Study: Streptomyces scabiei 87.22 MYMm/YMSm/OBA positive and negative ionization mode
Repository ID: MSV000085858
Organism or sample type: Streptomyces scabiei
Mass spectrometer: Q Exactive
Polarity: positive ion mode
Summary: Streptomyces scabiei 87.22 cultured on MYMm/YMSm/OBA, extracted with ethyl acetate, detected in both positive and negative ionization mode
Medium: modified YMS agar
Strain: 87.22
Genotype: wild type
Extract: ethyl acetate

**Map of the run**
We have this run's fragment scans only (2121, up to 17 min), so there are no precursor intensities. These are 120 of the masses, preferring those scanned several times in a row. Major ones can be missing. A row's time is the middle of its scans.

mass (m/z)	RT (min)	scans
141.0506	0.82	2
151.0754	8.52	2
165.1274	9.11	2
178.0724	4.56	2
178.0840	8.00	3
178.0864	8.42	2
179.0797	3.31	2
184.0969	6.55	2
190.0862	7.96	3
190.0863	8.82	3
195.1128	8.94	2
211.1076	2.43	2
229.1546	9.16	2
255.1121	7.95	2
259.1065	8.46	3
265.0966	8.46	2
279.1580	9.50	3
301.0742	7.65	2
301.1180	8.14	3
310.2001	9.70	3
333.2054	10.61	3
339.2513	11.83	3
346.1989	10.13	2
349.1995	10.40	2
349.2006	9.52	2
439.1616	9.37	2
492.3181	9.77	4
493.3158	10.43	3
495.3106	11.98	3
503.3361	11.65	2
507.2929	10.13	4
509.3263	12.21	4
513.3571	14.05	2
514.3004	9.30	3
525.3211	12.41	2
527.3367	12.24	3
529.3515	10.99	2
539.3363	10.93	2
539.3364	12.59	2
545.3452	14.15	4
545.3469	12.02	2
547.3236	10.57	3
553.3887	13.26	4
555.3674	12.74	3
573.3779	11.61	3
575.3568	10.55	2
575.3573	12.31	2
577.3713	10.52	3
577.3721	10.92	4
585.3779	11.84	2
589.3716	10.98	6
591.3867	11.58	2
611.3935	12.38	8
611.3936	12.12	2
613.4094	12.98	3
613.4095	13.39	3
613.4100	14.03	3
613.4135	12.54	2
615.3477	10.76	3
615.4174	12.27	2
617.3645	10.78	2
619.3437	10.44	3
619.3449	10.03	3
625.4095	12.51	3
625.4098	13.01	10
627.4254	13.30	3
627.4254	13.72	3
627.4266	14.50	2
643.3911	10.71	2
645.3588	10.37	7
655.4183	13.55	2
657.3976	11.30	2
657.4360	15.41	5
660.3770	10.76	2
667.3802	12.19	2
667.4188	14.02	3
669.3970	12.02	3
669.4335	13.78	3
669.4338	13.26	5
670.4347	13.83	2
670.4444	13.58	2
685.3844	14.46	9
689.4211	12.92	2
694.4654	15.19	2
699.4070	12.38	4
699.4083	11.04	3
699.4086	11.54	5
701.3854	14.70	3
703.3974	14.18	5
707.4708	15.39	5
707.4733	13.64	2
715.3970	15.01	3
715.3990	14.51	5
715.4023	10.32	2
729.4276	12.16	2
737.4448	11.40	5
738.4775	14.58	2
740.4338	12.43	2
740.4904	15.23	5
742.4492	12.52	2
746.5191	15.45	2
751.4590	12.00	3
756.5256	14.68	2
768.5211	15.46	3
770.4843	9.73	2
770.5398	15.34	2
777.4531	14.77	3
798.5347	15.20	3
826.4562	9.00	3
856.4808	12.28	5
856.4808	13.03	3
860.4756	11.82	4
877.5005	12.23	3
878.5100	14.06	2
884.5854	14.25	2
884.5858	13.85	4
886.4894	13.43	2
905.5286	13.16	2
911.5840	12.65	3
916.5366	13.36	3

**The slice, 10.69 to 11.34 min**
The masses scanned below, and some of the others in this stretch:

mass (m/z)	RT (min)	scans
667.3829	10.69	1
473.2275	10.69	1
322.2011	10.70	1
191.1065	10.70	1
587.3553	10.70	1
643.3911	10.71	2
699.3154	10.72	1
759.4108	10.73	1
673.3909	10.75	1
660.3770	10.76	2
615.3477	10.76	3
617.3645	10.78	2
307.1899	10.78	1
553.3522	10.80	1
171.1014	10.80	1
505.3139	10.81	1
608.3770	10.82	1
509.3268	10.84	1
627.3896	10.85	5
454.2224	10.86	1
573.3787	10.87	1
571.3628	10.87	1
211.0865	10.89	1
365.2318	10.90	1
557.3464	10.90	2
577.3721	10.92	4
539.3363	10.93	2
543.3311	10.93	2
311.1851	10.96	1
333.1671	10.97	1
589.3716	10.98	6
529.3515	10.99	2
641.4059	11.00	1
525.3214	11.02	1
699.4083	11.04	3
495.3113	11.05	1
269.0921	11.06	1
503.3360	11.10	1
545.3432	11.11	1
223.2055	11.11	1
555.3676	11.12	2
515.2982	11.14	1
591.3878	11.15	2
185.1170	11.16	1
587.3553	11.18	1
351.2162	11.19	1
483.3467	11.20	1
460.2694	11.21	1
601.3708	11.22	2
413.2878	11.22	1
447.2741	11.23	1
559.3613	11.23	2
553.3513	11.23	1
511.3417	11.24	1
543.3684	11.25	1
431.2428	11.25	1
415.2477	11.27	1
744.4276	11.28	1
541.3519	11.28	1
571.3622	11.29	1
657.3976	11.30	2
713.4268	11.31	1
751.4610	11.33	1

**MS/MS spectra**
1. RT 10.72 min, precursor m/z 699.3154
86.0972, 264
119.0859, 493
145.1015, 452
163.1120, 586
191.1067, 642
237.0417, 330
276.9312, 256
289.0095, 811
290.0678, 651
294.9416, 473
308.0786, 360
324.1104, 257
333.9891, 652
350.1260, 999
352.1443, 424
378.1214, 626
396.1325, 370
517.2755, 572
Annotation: Small ions: 163.1120 C11H15O+, 145.1015 C11H13+, 119.0859 C9H11+. No confident formula. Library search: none.

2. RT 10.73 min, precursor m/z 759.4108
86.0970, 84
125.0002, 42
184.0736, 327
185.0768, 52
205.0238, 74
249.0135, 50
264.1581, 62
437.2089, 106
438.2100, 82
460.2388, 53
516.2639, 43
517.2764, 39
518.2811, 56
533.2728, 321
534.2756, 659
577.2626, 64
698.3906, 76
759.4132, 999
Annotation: Small ions: 86.0970 C5H12N+. No confident formula. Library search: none.

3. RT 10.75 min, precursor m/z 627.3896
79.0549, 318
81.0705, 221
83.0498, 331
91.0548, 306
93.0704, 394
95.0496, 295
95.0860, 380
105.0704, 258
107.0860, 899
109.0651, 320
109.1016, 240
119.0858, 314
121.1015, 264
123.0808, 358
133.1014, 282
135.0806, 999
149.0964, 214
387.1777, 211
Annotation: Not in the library, but it fragments like carbenoxolone (CC1(C(=O)O)CCC2(C)CCC3(C)C(=CC(=O)C4C5(C)CCC(OC(=O)CCC(=O)O)C(C)(C)C5CCC43C)C2C1) offset by +56.0262 = +C3H4O. That gives C37H54O8 ([M+H]+). Treat the relationship as a lead only.
Peak assignments: m/z 149.0964 C10H13O+; m/z 135.0806 C9H11O+; m/z 133.1014 C10H13+; m/z 123.0808 C8H11O+; m/z 121.1015 C9H13+; m/z 119.0858 C9H11+; m/z 109.1016 C8H13+; m/z 109.0651 C7H9O+; m/z 107.0860 C8H11+; m/z 105.0704 C8H9+; m/z 95.0860 C7H11+; m/z 95.0496 C6H7O+; m/z 93.0704 C7H9+; m/z 91.0548 C7H7+; m/z 83.0498 C5H7O+; m/z 81.0705 C6H9+; m/z 79.0549 C6H7+

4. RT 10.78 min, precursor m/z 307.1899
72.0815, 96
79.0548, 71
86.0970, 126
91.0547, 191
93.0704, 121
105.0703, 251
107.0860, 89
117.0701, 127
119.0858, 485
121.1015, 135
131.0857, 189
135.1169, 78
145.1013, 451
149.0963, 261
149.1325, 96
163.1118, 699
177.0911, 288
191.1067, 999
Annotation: Small ions: 163.1118 C11H15O+, 149.1325 C11H17+, 149.0963 C10H13O+, 145.1013 C11H13+, 135.1169 C10H15+, 131.0857 C10H11+, 121.1015 C9H13+, 119.0858 C9H11+, 117.0701 C9H9+, 107.0860 C8H11+, 105.0703 C8H9+, 93.0704 C7H9+, 91.0547 C7H7+, 86.0970 C5H12N+, 79.0548 C6H7+. Commonly read as 91.0547 (benzyl or tropylium), though other structures fit. No confident formula. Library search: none.

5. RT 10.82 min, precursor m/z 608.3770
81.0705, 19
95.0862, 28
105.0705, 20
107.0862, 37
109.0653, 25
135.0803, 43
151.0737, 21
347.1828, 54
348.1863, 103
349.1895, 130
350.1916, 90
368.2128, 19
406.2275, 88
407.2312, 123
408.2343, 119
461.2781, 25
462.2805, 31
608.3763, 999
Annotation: Small ions: 135.0803 C9H11O+, 109.0653 C7H9O+, 107.0862 C8H11+, 105.0705 C8H9+. No confident formula. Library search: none.

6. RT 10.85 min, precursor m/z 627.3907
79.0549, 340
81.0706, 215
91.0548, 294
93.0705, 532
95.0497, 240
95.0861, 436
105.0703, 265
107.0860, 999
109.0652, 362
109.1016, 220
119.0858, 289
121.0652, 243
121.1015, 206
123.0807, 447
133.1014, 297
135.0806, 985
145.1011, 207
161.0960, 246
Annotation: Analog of carbenoxolone (CC1(C(=O)O)CCC2(C)CCC3(C)C(=CC(=O)C4C5(C)CCC(OC(=O)CCC(=O)O)C(C)(C)C5CCC43C)C2C1); mass difference +56.0262, +C3H4O. Ion C37H55O8+, neutral C37H54O8. The link is tentative.
Peak assignments: m/z 161.0960 C11H13O+; m/z 145.1011 C11H13+; m/z 135.0806 C9H11O+; m/z 133.1014 C10H13+; m/z 123.0807 C8H11O+; m/z 121.1015 C9H13+; m/z 121.0652 C8H9O+; m/z 119.0858 C9H11+; m/z 109.1016 C8H13+; m/z 109.0652 C7H9O+; m/z 107.0860 C8H11+; m/z 105.0703 C8H9+; m/z 95.0861 C7H11+; m/z 95.0497 C6H7O+; m/z 93.0705 C7H9+; m/z 91.0548 C7H7+; m/z 81.0706 C6H9+; m/z 79.0549 C6H7+

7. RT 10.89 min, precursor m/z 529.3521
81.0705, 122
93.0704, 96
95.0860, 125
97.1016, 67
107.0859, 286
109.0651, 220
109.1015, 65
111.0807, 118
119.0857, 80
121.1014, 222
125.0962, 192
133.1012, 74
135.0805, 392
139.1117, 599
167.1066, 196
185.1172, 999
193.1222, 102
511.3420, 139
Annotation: The ion is C32H49O6+.
Peak assignments: m/z 511.3420 C32H47O5+ (H2O lost); m/z 193.1222 C12H17O2+; m/z 185.1172 C10H17O3+; m/z 167.1066 C10H15O2+; m/z 139.1117 C9H15O+; m/z 135.0805 C9H11O+; m/z 133.1012 C10H13+; m/z 125.0962 C8H13O+; m/z 121.1014 C9H13+; m/z 119.0857 C9H11+; m/z 111.0807 C7H11O+; m/z 109.1015 C8H13+; m/z 109.0651 C7H9O+; m/z 107.0859 C8H11+; m/z 97.1016 C7H13+; m/z 95.0860 C7H11+; m/z 93.0704 C7H9+; m/z 81.0705 C6H9+

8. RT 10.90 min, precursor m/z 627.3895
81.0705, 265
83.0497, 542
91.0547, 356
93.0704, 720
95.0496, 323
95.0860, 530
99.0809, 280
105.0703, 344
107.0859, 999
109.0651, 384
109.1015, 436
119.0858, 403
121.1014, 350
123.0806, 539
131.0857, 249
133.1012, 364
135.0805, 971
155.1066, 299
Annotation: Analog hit: carbenoxolone | CC1(C(=O)O)CCC2(C)CCC3(C)C(=CC(=O)C4C5(C)CCC(OC(=O)CCC(=O)O)C(C)(C)C5CCC43C)C2C1 | [M+H]+ | delta +56.0262 | +C3H4O. Ion C37H55O8+, neutral C37H54O8. The link is tentative.
Peak assignments: m/z 135.0805 C9H11O+; m/z 133.1012 C10H13+; m/z 131.0857 C10H11+; m/z 123.0806 C8H11O+; m/z 121.1014 C9H13+; m/z 119.0858 C9H11+; m/z 109.1015 C8H13+; m/z 109.0651 C7H9O+; m/z 107.0859 C8H11+; m/z 105.0703 C8H9+; m/z 95.0860 C7H11+; m/z 95.0496 C6H7O+; m/z 93.0704 C7H9+; m/z 91.0547 C7H7+; m/z 83.0497 C5H7O+; m/z 81.0705 C6H9+

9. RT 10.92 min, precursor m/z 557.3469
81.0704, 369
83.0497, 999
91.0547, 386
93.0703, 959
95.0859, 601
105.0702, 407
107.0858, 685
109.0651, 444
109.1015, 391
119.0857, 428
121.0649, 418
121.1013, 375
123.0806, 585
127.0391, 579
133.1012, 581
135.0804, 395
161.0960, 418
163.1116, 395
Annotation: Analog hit: Alisol C monoacetate | CC(=O)OC(CC(C)C1=C2CC(O)C3C4(C)CCC(=O)C(C)(C)C4CCC3(C)C2(C)CC1=O)C1OC1(C)C | [M+H]+ | delta +27.9949 | +CO. Formula C33H48O7, [M+H]+. Treat the relationship as a lead only.
Peak assignments: m/z 163.1116 C11H15O+; m/z 161.0960 C11H13O+; m/z 135.0804 C9H11O+; m/z 133.1012 C10H13+; m/z 127.0391 C6H7O3+; m/z 123.0806 C8H11O+; m/z 121.1013 C9H13+; m/z 121.0649 C8H9O+; m/z 119.0857 C9H11+; m/z 109.1015 C8H13+; m/z 109.0651 C7H9O+; m/z 107.0858 C8H11+; m/z 105.0702 C8H9+; m/z 95.0859 C7H11+; m/z 93.0703 C7H9+; m/z 91.0547 C7H7+; m/z 83.0497 C5H7O+; m/z 81.0704 C6H9+

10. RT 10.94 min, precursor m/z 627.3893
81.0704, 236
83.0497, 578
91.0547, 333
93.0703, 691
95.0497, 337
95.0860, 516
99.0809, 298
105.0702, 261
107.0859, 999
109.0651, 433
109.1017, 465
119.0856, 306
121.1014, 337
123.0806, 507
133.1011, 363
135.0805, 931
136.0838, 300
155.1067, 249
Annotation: Level 3: related to the [M+H]+ ion of carbenoxolone, CC1(C(=O)O)CCC2(C)CCC3(C)C(=CC(=O)C4C5(C)CCC(OC(=O)CCC(=O)O)C(C)(C)C5CCC43C)C2C1, with +C3H4O (+56.0262 Da). So [M+H]+ of C37H54O8. The link is tentative.
Peak assignments: m/z 135.0805 C9H11O+; m/z 133.1011 C10H13+; m/z 123.0806 C8H11O+; m/z 121.1014 C9H13+; m/z 119.0856 C9H11+; m/z 109.1017 C8H13+; m/z 109.0651 C7H9O+; m/z 107.0859 C8H11+; m/z 105.0702 C8H9+; m/z 95.0860 C7H11+; m/z 95.0497 C6H7O+; m/z 93.0703 C7H9+; m/z 91.0547 C7H7+; m/z 83.0497 C5H7O+; m/z 81.0704 C6H9+

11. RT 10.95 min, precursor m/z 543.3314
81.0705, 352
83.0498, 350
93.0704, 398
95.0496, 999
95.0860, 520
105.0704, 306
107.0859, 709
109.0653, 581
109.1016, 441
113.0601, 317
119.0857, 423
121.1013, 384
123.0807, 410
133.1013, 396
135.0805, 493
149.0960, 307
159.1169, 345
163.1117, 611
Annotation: The ion is C32H47O7+.
Peak assignments: m/z 163.1117 C11H15O+; m/z 159.1169 C12H15+; m/z 149.0960 C10H13O+; m/z 135.0805 C9H11O+; m/z 133.1013 C10H13+; m/z 123.0807 C8H11O+; m/z 121.1013 C9H13+; m/z 119.0857 C9H11+; m/z 113.0601 C6H9O2+; m/z 109.1016 C8H13+; m/z 109.0653 C7H9O+; m/z 107.0859 C8H11+; m/z 105.0704 C8H9+; m/z 95.0860 C7H11+; m/z 95.0496 C6H7O+; m/z 93.0704 C7H9+; m/z 83.0498 C5H7O+; m/z 81.0705 C6H9+

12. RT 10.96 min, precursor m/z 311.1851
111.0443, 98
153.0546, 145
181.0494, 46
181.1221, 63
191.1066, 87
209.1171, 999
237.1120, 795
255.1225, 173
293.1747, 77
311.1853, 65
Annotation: Ion C17H27O5+, likely [M+H]+ of C17H26O5; structure open.
Peak assignments: m/z 311.1853 precursor; m/z 293.1747 C17H25O4+ (H2O lost); m/z 255.1225 C13H19O5+ (C4H8 lost); m/z 237.1120 C13H17O4+ (C4H10O lost); m/z 209.1171 C12H17O3+; m/z 191.1066 C12H15O2+; m/z 181.1221 C11H17O2+; m/z 181.0494 C9H9O4+; m/z 153.0546 C8H9O3+; m/z 111.0443 C6H7O2+

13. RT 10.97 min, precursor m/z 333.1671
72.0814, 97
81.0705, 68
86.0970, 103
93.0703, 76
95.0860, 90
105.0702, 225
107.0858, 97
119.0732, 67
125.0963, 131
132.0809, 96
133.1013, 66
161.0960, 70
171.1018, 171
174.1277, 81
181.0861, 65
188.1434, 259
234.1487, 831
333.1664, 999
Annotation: Comes out with scan 12, and together they fit one molecule, C17H26O5, as [M+H]+ there and [M+Na]+ here. Going by this scan only: Small ions: 174.1277 C12H16N+, 171.1018 C9H15O3+, 161.0960 C11H13O+, 133.1013 C10H13+, 132.0809 C9H10N+, 125.0963 C8H13O+, 107.0858 C8H11+, 105.0702 C8H9+, 95.0860 C7H11+, 93.0703 C7H9+, 86.0970 C5H12N+, 81.0705 C6H9+. No confident formula. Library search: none.

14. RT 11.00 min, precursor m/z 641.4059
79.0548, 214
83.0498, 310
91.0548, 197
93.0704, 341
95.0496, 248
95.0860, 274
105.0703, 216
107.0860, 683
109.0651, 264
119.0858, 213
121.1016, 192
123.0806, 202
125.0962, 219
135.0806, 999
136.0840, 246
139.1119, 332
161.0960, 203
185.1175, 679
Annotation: Small ions: 161.0960 C11H13O+, 139.1119 C9H15O+, 135.0806 C9H11O+, 125.0962 C8H13O+, 123.0806 C8H11O+, 121.1016 C9H13+, 119.0858 C9H11+, 109.0651 C7H9O+, 107.0860 C8H11+, 105.0703 C8H9+, 95.0860 C7H11+, 95.0496 C6H7O+, 93.0704 C7H9+, 91.0548 C7H7+, 83.0498 C5H7O+, 79.0548 C6H7+. Commonly read as 91.0548 (benzyl or tropylium), though other structures fit. Ranked ion formulas (unconfirmed): C38H57O8+, score 0.18. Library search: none. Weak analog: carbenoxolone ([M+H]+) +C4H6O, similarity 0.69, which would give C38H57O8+.

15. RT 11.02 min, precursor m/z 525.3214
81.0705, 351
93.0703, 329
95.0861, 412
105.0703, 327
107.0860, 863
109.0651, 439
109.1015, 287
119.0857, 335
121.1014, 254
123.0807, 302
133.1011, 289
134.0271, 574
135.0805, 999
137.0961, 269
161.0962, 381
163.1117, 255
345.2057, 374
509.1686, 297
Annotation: Ion formula probably C32H45O6+.
Peak assignments: m/z 345.2057 C21H29O4+; m/z 163.1117 C11H15O+; m/z 161.0962 C11H13O+; m/z 137.0961 C9H13O+; m/z 135.0805 C9H11O+; m/z 133.1011 C10H13+; m/z 123.0807 C8H11O+; m/z 121.1014 C9H13+; m/z 119.0857 C9H11+; m/z 109.1015 C8H13+; m/z 109.0651 C7H9O+; m/z 107.0860 C8H11+; m/z 105.0703 C8H9+; m/z 95.0861 C7H11+; m/z 93.0703 C7H9+; m/z 81.0705 C6H9+

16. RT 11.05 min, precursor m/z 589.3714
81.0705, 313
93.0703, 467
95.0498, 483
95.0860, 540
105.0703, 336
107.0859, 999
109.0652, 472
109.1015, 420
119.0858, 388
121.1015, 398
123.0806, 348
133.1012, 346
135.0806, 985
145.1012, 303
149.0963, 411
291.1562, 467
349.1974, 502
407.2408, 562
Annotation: Small ions: 149.0963 C10H13O+, 145.1012 C11H13+, 135.0806 C9H11O+, 133.1012 C10H13+, 123.0806 C8H11O+, 121.1015 C9H13+, 119.0858 C9H11+, 109.1015 C8H13+, 109.0652 C7H9O+, 107.0859 C8H11+, 105.0703 C8H9+, 95.0860 C7H11+, 95.0498 C6H7O+, 93.0703 C7H9+. No confident formula. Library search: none.

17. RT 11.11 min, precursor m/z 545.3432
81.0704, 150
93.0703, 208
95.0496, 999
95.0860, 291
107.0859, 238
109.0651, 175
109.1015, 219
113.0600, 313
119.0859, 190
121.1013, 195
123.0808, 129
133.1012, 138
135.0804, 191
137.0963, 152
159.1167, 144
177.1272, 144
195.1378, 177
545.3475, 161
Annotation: Small ions: 159.1167 C12H15+, 137.0963 C9H13O+, 135.0804 C9H11O+, 133.1012 C10H13+, 123.0808 C8H11O+, 121.1013 C9H13+, 119.0859 C9H11+, 113.0600 C6H9O2+, 109.1015 C8H13+, 109.0651 C7H9O+, 107.0859 C8H11+, 95.0860 C7H11+, 95.0496 C6H7O+, 93.0703 C7H9+, 81.0704 C6H9+. No confident formula. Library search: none.

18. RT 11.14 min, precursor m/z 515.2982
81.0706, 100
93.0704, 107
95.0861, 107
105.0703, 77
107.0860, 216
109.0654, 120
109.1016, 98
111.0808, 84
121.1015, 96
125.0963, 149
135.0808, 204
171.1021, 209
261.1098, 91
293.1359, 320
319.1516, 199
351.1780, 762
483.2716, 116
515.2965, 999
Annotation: Small ions: 171.1021 C9H15O3+, 135.0808 C9H11O+, 125.0963 C8H13O+, 121.1015 C9H13+, 111.0808 C7H11O+, 109.1016 C8H13+, 109.0654 C7H9O+, 107.0860 C8H11+, 105.0703 C8H9+, 95.0861 C7H11+, 93.0704 C7H9+. Ranked ion formulas (unconfirmed): C28H44NaO7+, score 0.24. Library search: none.

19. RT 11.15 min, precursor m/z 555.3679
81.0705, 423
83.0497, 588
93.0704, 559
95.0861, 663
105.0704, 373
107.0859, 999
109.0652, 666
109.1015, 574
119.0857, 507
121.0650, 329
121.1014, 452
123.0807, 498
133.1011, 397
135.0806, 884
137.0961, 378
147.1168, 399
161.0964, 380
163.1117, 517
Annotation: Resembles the [M+H]+ spectrum of Alisol C monoacetate (CC(=O)OC(CC(C)C1=C2CC(O)C3C4(C)CCC(=O)C(C)(C)C4CCC3(C)C2(C)CC1=O)C1OC1(C)C, m/z 529.3524); the precursor differs by +C2H2. Formula C34H50O6, [M+H]+. Reads as C2H2 more (two carbons and a double bond). Treat the relationship as a lead only.
Peak assignments: m/z 163.1117 C11H15O+; m/z 161.0964 C11H13O+; m/z 147.1168 C11H15+; m/z 137.0961 C9H13O+; m/z 135.0806 C9H11O+; m/z 133.1011 C10H13+; m/z 123.0807 C8H11O+; m/z 121.1014 C9H13+; m/z 119.0857 C9H11+; m/z 109.1015 C8H13+; m/z 109.0652 C7H9O+; m/z 107.0859 C8H11+; m/z 105.0704 C8H9+; m/z 95.0861 C7H11+; m/z 93.0704 C7H9+; m/z 81.0705 C6H9+

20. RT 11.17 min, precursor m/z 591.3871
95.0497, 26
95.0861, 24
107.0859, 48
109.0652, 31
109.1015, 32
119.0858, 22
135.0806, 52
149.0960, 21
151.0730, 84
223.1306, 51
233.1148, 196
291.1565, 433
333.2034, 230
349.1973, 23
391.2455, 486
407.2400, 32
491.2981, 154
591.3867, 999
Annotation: Small ions: 135.0806 C9H11O+, 109.1015 C8H13+, 109.0652 C7H9O+, 107.0859 C8H11+, 95.0497 C6H7O+. Ranked ion formulas (unconfirmed): C32H56NaO8+, score 0.41. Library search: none.

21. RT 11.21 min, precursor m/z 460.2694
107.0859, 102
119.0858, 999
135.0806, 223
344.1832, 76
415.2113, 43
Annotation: Ion C25H35N5NaO2+; neutral C25H35N5O2, RDBE 11; structure open.
Peak assignments: m/z 415.2113 C23H28N4NaO2+ (C2H7N lost); m/z 135.0806 C9H11O+; m/z 119.0858 C9H11+; m/z 107.0859 C8H11+

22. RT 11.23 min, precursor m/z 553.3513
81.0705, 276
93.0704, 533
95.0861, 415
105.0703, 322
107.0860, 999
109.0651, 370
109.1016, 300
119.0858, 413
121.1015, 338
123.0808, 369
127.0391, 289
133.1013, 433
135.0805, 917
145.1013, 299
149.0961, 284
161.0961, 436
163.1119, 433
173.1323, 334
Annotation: The ion is C34H49O6+.
Peak assignments: m/z 173.1323 C13H17+; m/z 163.1119 C11H15O+; m/z 161.0961 C11H13O+; m/z 149.0961 C10H13O+; m/z 145.1013 C11H13+; m/z 135.0805 C9H11O+; m/z 133.1013 C10H13+; m/z 127.0391 C6H7O3+; m/z 123.0808 C8H11O+; m/z 121.1015 C9H13+; m/z 119.0858 C9H11+; m/z 109.1016 C8H13+; m/z 109.0651 C7H9O+; m/z 107.0860 C8H11+; m/z 105.0703 C8H9+; m/z 95.0861 C7H11+; m/z 93.0704 C7H9+; m/z 81.0705 C6H9+

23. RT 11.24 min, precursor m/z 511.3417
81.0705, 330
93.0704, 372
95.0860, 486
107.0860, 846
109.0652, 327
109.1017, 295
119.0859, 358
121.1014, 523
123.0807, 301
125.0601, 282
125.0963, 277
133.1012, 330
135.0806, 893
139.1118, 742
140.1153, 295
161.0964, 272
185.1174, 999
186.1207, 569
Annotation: The ion is C32H47O5+.
Peak assignments: m/z 185.1174 C10H17O3+; m/z 161.0964 C11H13O+; m/z 139.1118 C9H15O+; m/z 135.0806 C9H11O+; m/z 133.1012 C10H13+; m/z 125.0963 C8H13O+; m/z 125.0601 C7H9O2+; m/z 123.0807 C8H11O+; m/z 121.1014 C9H13+; m/z 119.0859 C9H11+; m/z 109.1017 C8H13+; m/z 109.0652 C7H9O+; m/z 107.0860 C8H11+; m/z 95.0860 C7H11+; m/z 93.0704 C7H9+; m/z 81.0705 C6H9+

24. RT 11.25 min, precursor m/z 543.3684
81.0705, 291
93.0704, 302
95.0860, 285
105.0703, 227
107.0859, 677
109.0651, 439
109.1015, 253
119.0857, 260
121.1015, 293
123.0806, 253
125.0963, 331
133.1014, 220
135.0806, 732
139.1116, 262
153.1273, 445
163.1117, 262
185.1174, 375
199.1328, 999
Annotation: The ion is C33H51O6+.
Peak assignments: m/z 199.1328 C11H19O3+; m/z 185.1174 C10H17O3+; m/z 163.1117 C11H15O+; m/z 153.1273 C10H17O+; m/z 139.1116 C9H15O+; m/z 135.0806 C9H11O+; m/z 133.1014 C10H13+; m/z 125.0963 C8H13O+; m/z 123.0806 C8H11O+; m/z 121.1015 C9H13+; m/z 119.0857 C9H11+; m/z 109.1015 C8H13+; m/z 109.0651 C7H9O+; m/z 107.0859 C8H11+; m/z 105.0703 C8H9+; m/z 95.0860 C7H11+; m/z 93.0704 C7H9+; m/z 81.0705 C6H9+

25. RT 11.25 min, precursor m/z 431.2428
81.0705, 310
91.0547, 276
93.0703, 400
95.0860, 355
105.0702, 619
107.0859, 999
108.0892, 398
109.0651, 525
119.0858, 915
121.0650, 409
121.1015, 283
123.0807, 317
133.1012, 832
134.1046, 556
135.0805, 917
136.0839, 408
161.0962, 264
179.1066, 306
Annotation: Ion C25H35O6+, likely [M+H]+ of C25H34O6; structure open.
Peak assignments: m/z 179.1066 C11H15O2+; m/z 161.0962 C11H13O+; m/z 135.0805 C9H11O+; m/z 133.1012 C10H13+; m/z 123.0807 C8H11O+; m/z 121.1015 C9H13+; m/z 121.0650 C8H9O+; m/z 119.0858 C9H11+; m/z 109.0651 C7H9O+; m/z 107.0859 C8H11+; m/z 105.0702 C8H9+; m/z 95.0860 C7H11+; m/z 93.0703 C7H9+; m/z 91.0547 C7H7+; m/z 81.0705 C6H9+

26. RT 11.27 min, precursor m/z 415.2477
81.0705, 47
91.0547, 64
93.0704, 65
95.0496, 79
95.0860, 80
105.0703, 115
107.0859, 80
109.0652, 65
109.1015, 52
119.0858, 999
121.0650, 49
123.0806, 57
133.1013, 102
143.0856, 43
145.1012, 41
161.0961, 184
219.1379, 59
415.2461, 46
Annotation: The ion is C25H35O5+.
Peak assignments: m/z 415.2461 precursor; m/z 219.1379 C14H19O2+; m/z 161.0961 C11H13O+; m/z 145.1012 C11H13+; m/z 143.0856 C11H11+; m/z 133.1013 C10H13+; m/z 123.0806 C8H11O+; m/z 121.0650 C8H9O+; m/z 119.0858 C9H11+; m/z 109.1015 C8H13+; m/z 109.0652 C7H9O+; m/z 107.0859 C8H11+; m/z 105.0703 C8H9+; m/z 95.0860 C7H11+; m/z 95.0496 C6H7O+; m/z 93.0704 C7H9+; m/z 91.0547 C7H7+; m/z 81.0705 C6H9+

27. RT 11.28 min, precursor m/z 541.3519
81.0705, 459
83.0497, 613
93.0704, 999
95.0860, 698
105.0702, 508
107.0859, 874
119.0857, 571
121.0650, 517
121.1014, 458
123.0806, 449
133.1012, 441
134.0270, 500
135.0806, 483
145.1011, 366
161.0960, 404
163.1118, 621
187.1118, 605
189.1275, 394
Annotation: Ion C33H49O6+, likely [M+H]+ of C33H48O6; structure open.
Chance of each structure for C33H48O6 [M+H]+: Leptomycin, CCC(C=CC1OC(=O)C=CC1C)=CC(C)CC=CC(C)=CC(C)C(=O)C(C)C(O)C(C)CC(C)=CC(=O)O (19%); something else (81%)
Peak assignments: m/z 189.1275 C13H17O+; m/z 187.1118 C13H15O+; m/z 163.1118 C11H15O+; m/z 161.0960 C11H13O+; m/z 145.1011 C11H13+; m/z 135.0806 C9H11O+; m/z 133.1012 C10H13+; m/z 123.0806 C8H11O+; m/z 121.1014 C9H13+; m/z 121.0650 C8H9O+; m/z 119.0857 C9H11+; m/z 107.0859 C8H11+; m/z 105.0702 C8H9+; m/z 95.0860 C7H11+; m/z 93.0704 C7H9+; m/z 83.0497 C5H7O+; m/z 81.0705 C6H9+

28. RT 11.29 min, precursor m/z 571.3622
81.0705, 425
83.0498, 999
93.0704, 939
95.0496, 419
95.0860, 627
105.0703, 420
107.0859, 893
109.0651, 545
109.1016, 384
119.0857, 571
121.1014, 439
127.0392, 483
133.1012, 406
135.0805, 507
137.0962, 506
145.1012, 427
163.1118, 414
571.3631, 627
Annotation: The ion is C34H51O7+.
Peak assignments: m/z 571.3631 precursor; m/z 163.1118 C11H15O+; m/z 145.1012 C11H13+; m/z 137.0962 C9H13O+; m/z 135.0805 C9H11O+; m/z 133.1012 C10H13+; m/z 127.0392 C6H7O3+; m/z 121.1014 C9H13+; m/z 119.0857 C9H11+; m/z 109.1016 C8H13+; m/z 109.0651 C7H9O+; m/z 107.0859 C8H11+; m/z 105.0703 C8H9+; m/z 95.0860 C7H11+; m/z 95.0496 C6H7O+; m/z 93.0704 C7H9+; m/z 83.0498 C5H7O+; m/z 81.0705 C6H9+

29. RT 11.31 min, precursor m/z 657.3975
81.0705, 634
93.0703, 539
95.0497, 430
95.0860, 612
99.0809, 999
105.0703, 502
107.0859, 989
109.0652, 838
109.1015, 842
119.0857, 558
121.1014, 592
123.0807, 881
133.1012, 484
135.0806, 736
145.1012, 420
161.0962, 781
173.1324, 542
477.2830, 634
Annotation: Small ions: 173.1324 C13H17+, 145.1012 C11H13+, 135.0806 C9H11O+, 133.1012 C10H13+, 123.0807 C8H11O+, 121.1014 C9H13+, 119.0857 C9H11+, 109.1015 C8H13+, 109.0652 C7H9O+, 107.0859 C8H11+, 105.0703 C8H9+, 99.0809 C6H11O+, 95.0860 C7H11+, 95.0497 C6H7O+, 93.0703 C7H9+. Ranked ion formulas (unconfirmed): C31H62O12P+, score 0.29; C36H58NaO9+, score 0.12. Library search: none.

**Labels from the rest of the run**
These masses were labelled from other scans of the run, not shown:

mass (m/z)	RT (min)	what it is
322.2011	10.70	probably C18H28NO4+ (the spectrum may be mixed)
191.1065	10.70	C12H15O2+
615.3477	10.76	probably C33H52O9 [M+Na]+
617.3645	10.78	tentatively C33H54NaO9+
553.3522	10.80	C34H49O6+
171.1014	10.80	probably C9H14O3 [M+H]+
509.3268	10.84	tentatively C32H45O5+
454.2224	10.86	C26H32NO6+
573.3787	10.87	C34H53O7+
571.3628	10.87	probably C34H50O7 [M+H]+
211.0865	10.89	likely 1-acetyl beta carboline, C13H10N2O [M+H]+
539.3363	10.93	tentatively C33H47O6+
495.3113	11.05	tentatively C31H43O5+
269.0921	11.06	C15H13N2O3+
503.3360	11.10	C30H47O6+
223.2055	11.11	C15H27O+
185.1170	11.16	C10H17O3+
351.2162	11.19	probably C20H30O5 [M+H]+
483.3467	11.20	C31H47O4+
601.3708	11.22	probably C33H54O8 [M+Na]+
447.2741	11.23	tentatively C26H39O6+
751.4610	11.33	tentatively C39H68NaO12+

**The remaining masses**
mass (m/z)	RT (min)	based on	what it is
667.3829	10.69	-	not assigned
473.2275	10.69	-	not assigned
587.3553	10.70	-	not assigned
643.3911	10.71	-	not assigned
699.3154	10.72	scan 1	not assigned
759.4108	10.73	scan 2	not assigned
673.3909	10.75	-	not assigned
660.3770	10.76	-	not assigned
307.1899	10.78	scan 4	not assigned
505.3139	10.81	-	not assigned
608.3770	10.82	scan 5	not assigned
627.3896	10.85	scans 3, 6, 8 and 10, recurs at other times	probably C37H54O8 [M+H]+ (perhaps background, or a peak's tail)
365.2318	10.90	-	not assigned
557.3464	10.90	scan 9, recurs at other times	probably C33H48O7 [M+H]+ (perhaps background, or a peak's tail)
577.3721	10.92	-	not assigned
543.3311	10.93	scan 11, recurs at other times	C32H47O7+ (perhaps background, or a peak's tail)
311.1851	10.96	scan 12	probably C17H26O5 [M+H]+
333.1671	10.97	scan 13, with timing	probably [M+Na]+ of the molecule that gives 311.1851 (C17H26O5)
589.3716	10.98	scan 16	not assigned
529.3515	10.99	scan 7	C32H49O6+
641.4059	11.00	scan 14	not assigned
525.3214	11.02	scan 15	tentatively C32H45O6+
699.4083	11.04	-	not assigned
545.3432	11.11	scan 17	not assigned
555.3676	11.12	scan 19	probably C34H50O6 [M+H]+
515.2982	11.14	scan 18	not assigned
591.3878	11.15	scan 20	not assigned
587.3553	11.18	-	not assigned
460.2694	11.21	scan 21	C25H35N5NaO2+
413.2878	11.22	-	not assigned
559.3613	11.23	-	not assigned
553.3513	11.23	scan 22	C34H49O6+
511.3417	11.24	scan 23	C32H47O5+
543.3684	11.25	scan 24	C33H51O6+
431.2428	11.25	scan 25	probably C25H34O6 [M+H]+
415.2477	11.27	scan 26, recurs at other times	C25H35O5+ (perhaps background, or a peak's tail)
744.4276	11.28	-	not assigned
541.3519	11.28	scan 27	probably C33H48O6 [M+H]+
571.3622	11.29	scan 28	C34H51O7+
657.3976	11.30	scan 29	not assigned
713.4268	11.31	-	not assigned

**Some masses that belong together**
- At 10.96 min, 2 masses probably come from one molecule, C17H26O5: 311.1851 [M+H]+ and 333.1671 [M+Na]+.